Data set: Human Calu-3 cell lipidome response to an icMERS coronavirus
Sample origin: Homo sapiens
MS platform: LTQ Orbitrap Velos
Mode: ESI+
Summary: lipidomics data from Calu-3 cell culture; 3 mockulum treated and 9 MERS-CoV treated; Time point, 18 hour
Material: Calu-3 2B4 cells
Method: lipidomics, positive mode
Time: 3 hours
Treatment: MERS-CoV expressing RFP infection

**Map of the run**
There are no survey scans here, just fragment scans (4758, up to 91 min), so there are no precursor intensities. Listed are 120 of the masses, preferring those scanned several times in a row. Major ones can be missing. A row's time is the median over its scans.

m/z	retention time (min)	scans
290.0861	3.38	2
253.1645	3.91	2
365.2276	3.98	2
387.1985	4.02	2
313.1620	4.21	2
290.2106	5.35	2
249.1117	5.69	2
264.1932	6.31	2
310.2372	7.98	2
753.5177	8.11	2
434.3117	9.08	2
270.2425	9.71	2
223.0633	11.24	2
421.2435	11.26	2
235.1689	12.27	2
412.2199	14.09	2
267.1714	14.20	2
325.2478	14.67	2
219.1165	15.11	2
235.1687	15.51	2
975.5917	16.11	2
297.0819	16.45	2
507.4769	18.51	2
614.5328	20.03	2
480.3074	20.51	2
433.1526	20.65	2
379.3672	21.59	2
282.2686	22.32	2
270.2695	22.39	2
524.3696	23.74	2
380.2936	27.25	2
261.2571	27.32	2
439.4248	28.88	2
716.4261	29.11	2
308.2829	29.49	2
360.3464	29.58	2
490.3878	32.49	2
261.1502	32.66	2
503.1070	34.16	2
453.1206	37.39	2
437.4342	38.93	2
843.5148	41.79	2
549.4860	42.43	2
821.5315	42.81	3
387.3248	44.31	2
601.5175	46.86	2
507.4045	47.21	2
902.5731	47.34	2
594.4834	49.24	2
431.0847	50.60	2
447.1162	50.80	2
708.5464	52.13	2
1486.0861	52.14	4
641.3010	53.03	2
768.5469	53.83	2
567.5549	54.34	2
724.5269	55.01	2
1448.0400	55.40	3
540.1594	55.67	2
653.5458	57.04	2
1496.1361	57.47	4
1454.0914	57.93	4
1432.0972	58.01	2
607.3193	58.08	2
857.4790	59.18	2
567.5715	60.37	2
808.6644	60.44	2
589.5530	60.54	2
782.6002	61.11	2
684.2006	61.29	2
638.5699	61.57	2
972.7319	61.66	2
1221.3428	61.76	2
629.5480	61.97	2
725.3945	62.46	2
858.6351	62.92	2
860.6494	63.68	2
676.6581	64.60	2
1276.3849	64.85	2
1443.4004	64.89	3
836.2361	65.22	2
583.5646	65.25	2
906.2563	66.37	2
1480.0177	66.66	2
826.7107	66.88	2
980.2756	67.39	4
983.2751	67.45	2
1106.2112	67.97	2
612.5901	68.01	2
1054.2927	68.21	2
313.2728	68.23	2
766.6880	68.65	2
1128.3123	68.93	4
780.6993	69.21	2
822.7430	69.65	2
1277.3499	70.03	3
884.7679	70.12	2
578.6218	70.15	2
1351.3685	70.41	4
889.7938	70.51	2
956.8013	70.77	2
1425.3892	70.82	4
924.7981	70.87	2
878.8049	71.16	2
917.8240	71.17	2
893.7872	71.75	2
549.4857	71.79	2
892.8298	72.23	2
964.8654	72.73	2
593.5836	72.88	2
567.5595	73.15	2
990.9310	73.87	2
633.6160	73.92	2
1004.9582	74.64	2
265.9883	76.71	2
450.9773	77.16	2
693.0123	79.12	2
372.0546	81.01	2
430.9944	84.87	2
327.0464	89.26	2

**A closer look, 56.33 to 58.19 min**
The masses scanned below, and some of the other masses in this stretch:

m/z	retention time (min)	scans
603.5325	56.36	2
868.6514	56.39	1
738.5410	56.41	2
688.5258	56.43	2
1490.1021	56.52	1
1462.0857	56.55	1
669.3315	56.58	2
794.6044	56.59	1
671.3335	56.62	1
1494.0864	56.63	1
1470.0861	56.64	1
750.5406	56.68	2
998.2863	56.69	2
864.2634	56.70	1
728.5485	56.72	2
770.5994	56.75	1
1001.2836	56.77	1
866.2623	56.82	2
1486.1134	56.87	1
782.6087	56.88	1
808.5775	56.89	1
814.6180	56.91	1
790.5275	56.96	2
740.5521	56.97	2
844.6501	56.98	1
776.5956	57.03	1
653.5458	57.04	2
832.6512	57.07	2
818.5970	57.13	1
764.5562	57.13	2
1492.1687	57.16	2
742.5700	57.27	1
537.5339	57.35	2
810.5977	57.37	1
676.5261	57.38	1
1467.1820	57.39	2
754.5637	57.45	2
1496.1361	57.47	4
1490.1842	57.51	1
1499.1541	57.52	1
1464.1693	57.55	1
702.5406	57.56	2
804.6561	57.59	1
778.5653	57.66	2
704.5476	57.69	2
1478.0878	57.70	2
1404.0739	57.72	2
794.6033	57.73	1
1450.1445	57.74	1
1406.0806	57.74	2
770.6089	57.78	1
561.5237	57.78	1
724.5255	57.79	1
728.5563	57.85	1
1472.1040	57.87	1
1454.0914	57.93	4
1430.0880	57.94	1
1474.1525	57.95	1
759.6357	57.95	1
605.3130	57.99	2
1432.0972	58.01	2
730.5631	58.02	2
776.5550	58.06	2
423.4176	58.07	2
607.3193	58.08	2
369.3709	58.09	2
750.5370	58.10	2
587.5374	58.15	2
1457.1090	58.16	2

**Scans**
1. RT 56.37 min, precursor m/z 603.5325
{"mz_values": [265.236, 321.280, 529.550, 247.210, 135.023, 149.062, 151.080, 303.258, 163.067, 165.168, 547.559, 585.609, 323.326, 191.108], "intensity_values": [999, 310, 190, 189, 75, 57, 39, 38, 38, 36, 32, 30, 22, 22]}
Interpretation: Ion formula probably C39H71O4+. A better scan would help confirm this.

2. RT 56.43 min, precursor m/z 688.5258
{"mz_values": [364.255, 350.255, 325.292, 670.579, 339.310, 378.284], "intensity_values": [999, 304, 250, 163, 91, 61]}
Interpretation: Composition C38H75NO7P+; not identified further. A better scan would help confirm this.

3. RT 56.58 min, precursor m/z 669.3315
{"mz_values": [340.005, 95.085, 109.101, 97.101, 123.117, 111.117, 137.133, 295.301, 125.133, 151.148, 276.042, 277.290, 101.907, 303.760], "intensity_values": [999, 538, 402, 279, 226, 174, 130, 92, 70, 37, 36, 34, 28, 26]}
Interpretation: Low-mass fragments fit 137.133 C10H17+, 125.133 C9H17+, 123.117 C9H15+, 111.117 C8H15+, 109.101 C8H13+, 97.101 C7H13+, 95.085 C7H11+.

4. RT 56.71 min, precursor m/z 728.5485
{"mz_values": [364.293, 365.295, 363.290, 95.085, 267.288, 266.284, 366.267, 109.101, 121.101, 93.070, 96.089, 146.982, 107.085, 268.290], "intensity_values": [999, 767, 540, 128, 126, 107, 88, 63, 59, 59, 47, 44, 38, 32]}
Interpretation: Low-mass fragments fit 121.101 C9H13+, 109.101 C8H13+, 95.085 C7H11+, 93.070 C7H9+.

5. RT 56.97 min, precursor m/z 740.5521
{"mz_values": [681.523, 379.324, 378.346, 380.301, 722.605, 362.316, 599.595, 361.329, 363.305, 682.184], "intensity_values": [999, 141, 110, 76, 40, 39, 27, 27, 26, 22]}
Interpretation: Likely formula C40H80NO7P ([M+Na]+, ion C40H80NNaO7P+). Class: Glycerophospholipids. A better scan would help confirm this.
Peak formulas, by exact mass:
379.324 C27H41N+•

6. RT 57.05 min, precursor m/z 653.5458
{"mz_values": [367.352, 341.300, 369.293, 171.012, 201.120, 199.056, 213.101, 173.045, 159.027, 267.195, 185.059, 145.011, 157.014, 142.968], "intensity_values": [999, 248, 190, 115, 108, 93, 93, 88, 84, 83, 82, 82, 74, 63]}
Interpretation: Composition C43H73O4+; not identified further. A better scan would help confirm this. Some main peaks are unassigned, so the spectrum may be mixed.

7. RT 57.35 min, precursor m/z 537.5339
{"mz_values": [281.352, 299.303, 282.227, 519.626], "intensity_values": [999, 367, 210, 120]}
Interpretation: Ion formula probably C34H69N2O2+. Some main peaks are unassigned, so the spectrum may be mixed.

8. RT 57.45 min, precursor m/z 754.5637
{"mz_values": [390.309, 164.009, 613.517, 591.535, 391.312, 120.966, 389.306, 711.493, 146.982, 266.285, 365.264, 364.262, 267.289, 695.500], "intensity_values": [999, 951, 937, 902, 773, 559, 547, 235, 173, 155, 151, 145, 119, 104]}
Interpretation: No annotation.

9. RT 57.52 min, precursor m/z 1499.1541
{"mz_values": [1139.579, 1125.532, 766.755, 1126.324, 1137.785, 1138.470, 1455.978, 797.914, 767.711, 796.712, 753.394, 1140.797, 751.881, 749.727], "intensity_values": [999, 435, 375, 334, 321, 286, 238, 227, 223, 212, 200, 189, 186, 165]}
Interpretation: Ion formula probably C82H164NO17P2+. The selected precursor is its M+2 isotope peak.

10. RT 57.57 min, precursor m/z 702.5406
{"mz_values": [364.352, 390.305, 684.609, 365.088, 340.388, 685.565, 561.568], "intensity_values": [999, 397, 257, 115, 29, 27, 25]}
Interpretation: Ion formula probably C39H77NO7P+. A better scan would help confirm this. Some main peaks are unassigned, so the spectrum may be mixed.

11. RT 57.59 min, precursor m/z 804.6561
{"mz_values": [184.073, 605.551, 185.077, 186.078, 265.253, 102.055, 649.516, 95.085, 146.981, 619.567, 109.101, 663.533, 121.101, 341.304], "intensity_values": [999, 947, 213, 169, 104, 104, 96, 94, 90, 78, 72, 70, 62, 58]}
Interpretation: Low-mass fragments fit 121.101 C9H13+, 109.101 C8H13+, 102.055 C4H8NO2+, 95.085 C7H11+.

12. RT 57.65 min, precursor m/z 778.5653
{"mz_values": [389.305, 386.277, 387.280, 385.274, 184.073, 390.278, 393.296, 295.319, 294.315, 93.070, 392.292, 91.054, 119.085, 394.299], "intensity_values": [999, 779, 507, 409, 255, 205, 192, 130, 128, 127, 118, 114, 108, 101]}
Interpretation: Low-mass fragments fit 119.085 C9H11+, 93.070 C7H9+, 91.054 C7H7+.

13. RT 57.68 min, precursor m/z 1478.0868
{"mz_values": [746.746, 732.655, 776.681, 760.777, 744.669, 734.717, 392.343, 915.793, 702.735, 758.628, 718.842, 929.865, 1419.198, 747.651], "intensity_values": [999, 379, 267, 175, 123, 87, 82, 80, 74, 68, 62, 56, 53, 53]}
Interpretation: Ion formula probably C82H156N2NaO14P2+. Another ion of the same compound would help confirm this. Some main peaks are unassigned, so the spectrum may be mixed.

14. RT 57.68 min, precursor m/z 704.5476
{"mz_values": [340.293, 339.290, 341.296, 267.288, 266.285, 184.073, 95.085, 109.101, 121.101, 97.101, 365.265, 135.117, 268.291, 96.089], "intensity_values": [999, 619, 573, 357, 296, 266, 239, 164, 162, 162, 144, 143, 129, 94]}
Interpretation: Ion formula probably C39H77NO7P+. The selected precursor is its M+2 isotope peak.

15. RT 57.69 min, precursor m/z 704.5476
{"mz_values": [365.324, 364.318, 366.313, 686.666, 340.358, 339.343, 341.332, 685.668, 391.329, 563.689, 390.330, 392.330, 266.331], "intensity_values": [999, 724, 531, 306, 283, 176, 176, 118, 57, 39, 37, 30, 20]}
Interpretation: Ion formula probably C39H77NO7P+. The selected precursor is its M+2 isotope peak.

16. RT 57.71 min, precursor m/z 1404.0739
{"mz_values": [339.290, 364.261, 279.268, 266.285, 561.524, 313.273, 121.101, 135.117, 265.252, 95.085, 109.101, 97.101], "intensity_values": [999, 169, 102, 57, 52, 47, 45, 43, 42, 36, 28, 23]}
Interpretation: Probably PE O-34:2, C39H76NO7P, as [2M+H]+. Another ion of the same compound would help confirm this.
Peak formulas, by exact mass:
121.101 C9H13+
135.117 C10H15+
265.252 C18H33O+
266.285 C18H36N+
279.268 C19H35O+
339.290 C21H39O3+
364.261 C18H39NO4P+

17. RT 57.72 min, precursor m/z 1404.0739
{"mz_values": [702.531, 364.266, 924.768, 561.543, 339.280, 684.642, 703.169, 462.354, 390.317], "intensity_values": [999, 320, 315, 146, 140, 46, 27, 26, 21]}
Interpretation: Composition C78H153N2O14P2+; not identified further. Another ion of the same compound would help confirm this. Some main peaks are unassigned, so the spectrum may be mixed.

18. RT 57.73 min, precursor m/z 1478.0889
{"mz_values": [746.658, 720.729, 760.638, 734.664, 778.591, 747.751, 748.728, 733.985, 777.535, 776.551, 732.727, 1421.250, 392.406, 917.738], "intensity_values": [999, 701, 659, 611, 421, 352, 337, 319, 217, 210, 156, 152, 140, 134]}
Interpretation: Ion formula probably C82H156N2NaO14P2+. Another ion of the same compound would help confirm this. Some main peaks are unassigned, so the spectrum may be mixed.

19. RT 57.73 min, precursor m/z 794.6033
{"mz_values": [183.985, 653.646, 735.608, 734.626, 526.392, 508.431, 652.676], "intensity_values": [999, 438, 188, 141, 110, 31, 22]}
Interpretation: Ion formula probably C46H85NO7P+. Some main peaks are unassigned, so the spectrum may be mixed.

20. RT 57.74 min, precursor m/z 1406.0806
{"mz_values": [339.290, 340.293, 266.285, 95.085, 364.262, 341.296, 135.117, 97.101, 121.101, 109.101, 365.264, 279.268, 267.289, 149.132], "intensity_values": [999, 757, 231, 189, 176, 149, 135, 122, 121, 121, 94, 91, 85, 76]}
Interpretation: Low-mass fragments fit 149.132 C11H17+, 135.117 C10H15+, 121.101 C9H13+, 109.101 C8H13+, 97.101 C7H13+, 95.085 C7H11+.

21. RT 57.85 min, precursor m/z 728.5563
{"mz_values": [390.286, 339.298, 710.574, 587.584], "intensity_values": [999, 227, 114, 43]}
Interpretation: Ion formula probably C41H79NO7P+.

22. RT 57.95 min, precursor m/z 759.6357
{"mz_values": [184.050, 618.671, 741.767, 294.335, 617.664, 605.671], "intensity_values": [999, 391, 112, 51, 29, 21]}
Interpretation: Probably PE-Cer 41:1;O2, C43H87N2O6P, as [M+H]+. A better scan would help confirm this.

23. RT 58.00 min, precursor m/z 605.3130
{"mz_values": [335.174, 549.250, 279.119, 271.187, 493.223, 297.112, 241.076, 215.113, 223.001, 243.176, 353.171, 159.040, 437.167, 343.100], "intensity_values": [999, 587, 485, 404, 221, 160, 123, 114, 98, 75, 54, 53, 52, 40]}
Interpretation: Composition C33H51O6P2+; not identified further. A better scan would help confirm this.

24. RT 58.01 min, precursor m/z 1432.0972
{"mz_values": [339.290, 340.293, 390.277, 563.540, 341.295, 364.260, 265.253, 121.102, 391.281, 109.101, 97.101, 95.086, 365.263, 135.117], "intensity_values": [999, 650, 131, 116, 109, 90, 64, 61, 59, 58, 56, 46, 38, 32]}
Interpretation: Low-mass fragments fit 121.102 C9H13+, 109.101 C8H13+, 97.101 C7H13+.

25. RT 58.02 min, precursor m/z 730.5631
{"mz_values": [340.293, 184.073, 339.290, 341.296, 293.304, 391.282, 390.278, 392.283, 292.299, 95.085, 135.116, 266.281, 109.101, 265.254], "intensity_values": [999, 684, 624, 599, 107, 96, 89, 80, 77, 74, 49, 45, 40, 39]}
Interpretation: Ion formula probably C41H79NO7P+. The selected precursor is its M+2 isotope peak.

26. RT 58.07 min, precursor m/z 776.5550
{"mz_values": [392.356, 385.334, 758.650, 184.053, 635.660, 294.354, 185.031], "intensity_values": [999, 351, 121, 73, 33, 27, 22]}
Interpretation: Ion formula probably C45H79NO7P+.
Peak formulas, by exact mass:
385.334 C26H43NO+•

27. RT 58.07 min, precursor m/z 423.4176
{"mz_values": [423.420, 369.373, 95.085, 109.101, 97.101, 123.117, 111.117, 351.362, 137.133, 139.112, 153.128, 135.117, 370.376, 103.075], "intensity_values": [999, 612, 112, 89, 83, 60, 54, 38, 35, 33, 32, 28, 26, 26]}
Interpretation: Ranked ion formulas (unconfirmed): C28H55O2+, score 0.70. The first would be C28H54O2 as [M+H]+. Under C28H55O2+: assigned product ions: 369.373 C24H49O2+, 351.362 C24H47O+, 153.128 C10H17O+, 139.112 C9H15O+, 137.133 C10H17+, 135.117 C10H15+, 123.117 C9H15+, 111.117 C8H15+, 109.101 C8H13+, 103.075 C5H11O2+, 97.101 C7H13+, 95.085 C7H11+.

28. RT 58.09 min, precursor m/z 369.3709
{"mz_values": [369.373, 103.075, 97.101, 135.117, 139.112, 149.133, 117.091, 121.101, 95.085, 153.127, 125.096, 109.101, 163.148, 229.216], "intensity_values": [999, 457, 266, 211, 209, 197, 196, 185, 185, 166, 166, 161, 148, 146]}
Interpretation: Ion formula probably C24H49O2+. Class: Fatty Acyls.
Peak formulas, by exact mass:
95.085 C7H11+
97.101 C7H13+
103.075 C5H11O2+
109.101 C8H13+
117.091 C6H13O2+
121.101 C9H13+
125.096 C8H13O+
135.117 C10H15+
139.112 C9H15O+
149.133 C11H17+
153.127 C10H17O+
163.148 C12H19+
229.216 C14H29O2+
369.373 C24H49O2+ precursor

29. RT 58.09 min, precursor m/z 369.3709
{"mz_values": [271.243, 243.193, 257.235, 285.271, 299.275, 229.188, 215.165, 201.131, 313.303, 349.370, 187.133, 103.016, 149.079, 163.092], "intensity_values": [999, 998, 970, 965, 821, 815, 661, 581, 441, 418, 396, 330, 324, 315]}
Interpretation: Ion formula probably C24H49O2+. A better scan would help confirm this. Some main peaks are unassigned, so the spectrum may be mixed.

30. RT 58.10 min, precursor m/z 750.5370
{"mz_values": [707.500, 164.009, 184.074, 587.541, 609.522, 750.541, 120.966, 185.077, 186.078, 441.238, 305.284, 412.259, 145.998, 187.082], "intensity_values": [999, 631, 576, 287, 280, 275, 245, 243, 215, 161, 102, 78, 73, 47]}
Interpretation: Ion formula probably C41H78NNaO7P+. Class: Glycerophospholipids. A better scan would help confirm this.
Peak formulas, by exact mass:
145.998 C2H6NNaO3P+
164.009 C2H8NNaO4P+
305.284 C21H37O+
412.259 C20H40NNaO4P+
441.238 C21H39NaO6P+
587.541 C39H71O3+
609.522 C39H70NaO3+
707.500 C39H73NaO7P+ (loss of C2H5N)
750.541 C41H78NNaO7P+ precursor

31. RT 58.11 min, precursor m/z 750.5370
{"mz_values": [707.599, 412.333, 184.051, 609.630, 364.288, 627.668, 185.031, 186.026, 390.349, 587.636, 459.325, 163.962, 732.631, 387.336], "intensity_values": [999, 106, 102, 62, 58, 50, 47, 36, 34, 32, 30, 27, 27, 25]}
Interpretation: Composition C41H78NNaO7P+; not identified further. A better scan would help confirm this. Some main peaks are unassigned, so the spectrum may be mixed.

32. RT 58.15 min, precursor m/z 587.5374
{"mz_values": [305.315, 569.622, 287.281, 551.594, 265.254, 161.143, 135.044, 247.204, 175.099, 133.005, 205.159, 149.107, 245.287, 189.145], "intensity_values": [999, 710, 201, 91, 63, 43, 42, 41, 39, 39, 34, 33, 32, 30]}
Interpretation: Ion formula probably C39H71O3+. A better scan would help confirm this. Some main peaks are unassigned, so the spectrum may be mixed.

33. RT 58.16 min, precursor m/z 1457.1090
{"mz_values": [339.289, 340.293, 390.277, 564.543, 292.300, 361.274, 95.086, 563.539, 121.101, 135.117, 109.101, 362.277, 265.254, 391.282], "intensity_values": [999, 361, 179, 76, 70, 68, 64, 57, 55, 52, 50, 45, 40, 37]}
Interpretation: Low-mass fragments fit 135.117 C10H15+, 121.101 C9H13+, 109.101 C8H13+, 95.086 C7H11+.

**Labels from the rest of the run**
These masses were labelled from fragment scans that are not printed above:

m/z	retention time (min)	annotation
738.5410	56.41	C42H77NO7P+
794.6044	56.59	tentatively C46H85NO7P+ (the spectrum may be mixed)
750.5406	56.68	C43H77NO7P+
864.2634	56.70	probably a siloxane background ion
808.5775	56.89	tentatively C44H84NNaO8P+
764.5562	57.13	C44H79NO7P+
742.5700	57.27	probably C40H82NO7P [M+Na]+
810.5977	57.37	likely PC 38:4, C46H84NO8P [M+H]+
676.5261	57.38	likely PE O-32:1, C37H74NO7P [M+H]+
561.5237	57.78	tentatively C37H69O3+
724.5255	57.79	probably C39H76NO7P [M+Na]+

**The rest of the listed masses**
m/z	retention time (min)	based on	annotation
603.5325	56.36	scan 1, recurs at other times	tentatively C39H71O4+ (perhaps background, or a peak's tail)
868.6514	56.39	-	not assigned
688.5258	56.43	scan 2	probably C38H75NO7P+
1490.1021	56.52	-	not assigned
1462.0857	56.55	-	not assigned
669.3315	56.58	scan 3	not assigned
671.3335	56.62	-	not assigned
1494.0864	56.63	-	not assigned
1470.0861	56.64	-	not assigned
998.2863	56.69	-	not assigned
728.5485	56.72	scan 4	not assigned
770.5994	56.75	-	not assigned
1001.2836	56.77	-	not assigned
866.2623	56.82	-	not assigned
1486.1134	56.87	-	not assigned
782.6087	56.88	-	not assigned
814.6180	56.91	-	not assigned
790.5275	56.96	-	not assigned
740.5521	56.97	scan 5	probably C40H80NO7P [M+Na]+
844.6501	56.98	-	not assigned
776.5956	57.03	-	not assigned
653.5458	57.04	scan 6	probably C43H73O4+ (the spectrum may be mixed)
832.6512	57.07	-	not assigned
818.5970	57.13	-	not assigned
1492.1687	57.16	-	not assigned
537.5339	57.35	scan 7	tentatively C34H69N2O2+ (the spectrum may be mixed)
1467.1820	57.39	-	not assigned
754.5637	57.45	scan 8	not assigned
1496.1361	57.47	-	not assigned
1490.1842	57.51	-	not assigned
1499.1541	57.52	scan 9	perhaps an isotope peak of C82H164NO17P2+
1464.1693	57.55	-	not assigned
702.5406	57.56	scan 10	tentatively C39H77NO7P+ (the spectrum may be mixed)
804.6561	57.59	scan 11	not assigned
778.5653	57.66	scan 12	not assigned
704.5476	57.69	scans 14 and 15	perhaps an isotope peak of C39H77NO7P+
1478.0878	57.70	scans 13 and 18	tentatively C82H156N2NaO14P2+ (the spectrum may be mixed)
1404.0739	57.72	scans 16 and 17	likely PE O-34:2, C39H76NO7P [2M+H]+
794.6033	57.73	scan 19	tentatively C46H85NO7P+ (the spectrum may be mixed)
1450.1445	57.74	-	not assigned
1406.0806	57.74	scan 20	not assigned
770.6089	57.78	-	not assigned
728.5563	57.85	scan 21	tentatively C41H79NO7P+
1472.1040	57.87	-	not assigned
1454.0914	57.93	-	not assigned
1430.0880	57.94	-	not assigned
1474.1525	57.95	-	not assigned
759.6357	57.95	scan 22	likely PE-Cer 41:1;O2, C43H87N2O6P [M+H]+
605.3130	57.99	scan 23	probably C33H51O6P2+
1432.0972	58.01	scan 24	not assigned
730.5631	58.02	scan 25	perhaps an isotope peak of C41H79NO7P+
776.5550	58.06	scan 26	tentatively C45H79NO7P+
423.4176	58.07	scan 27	not assigned
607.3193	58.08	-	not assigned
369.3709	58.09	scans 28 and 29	tentatively C24H49O2+
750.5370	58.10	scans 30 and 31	tentatively C41H78NNaO7P+
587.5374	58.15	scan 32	tentatively C39H71O3+ (the spectrum may be mixed)
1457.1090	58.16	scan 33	not assigned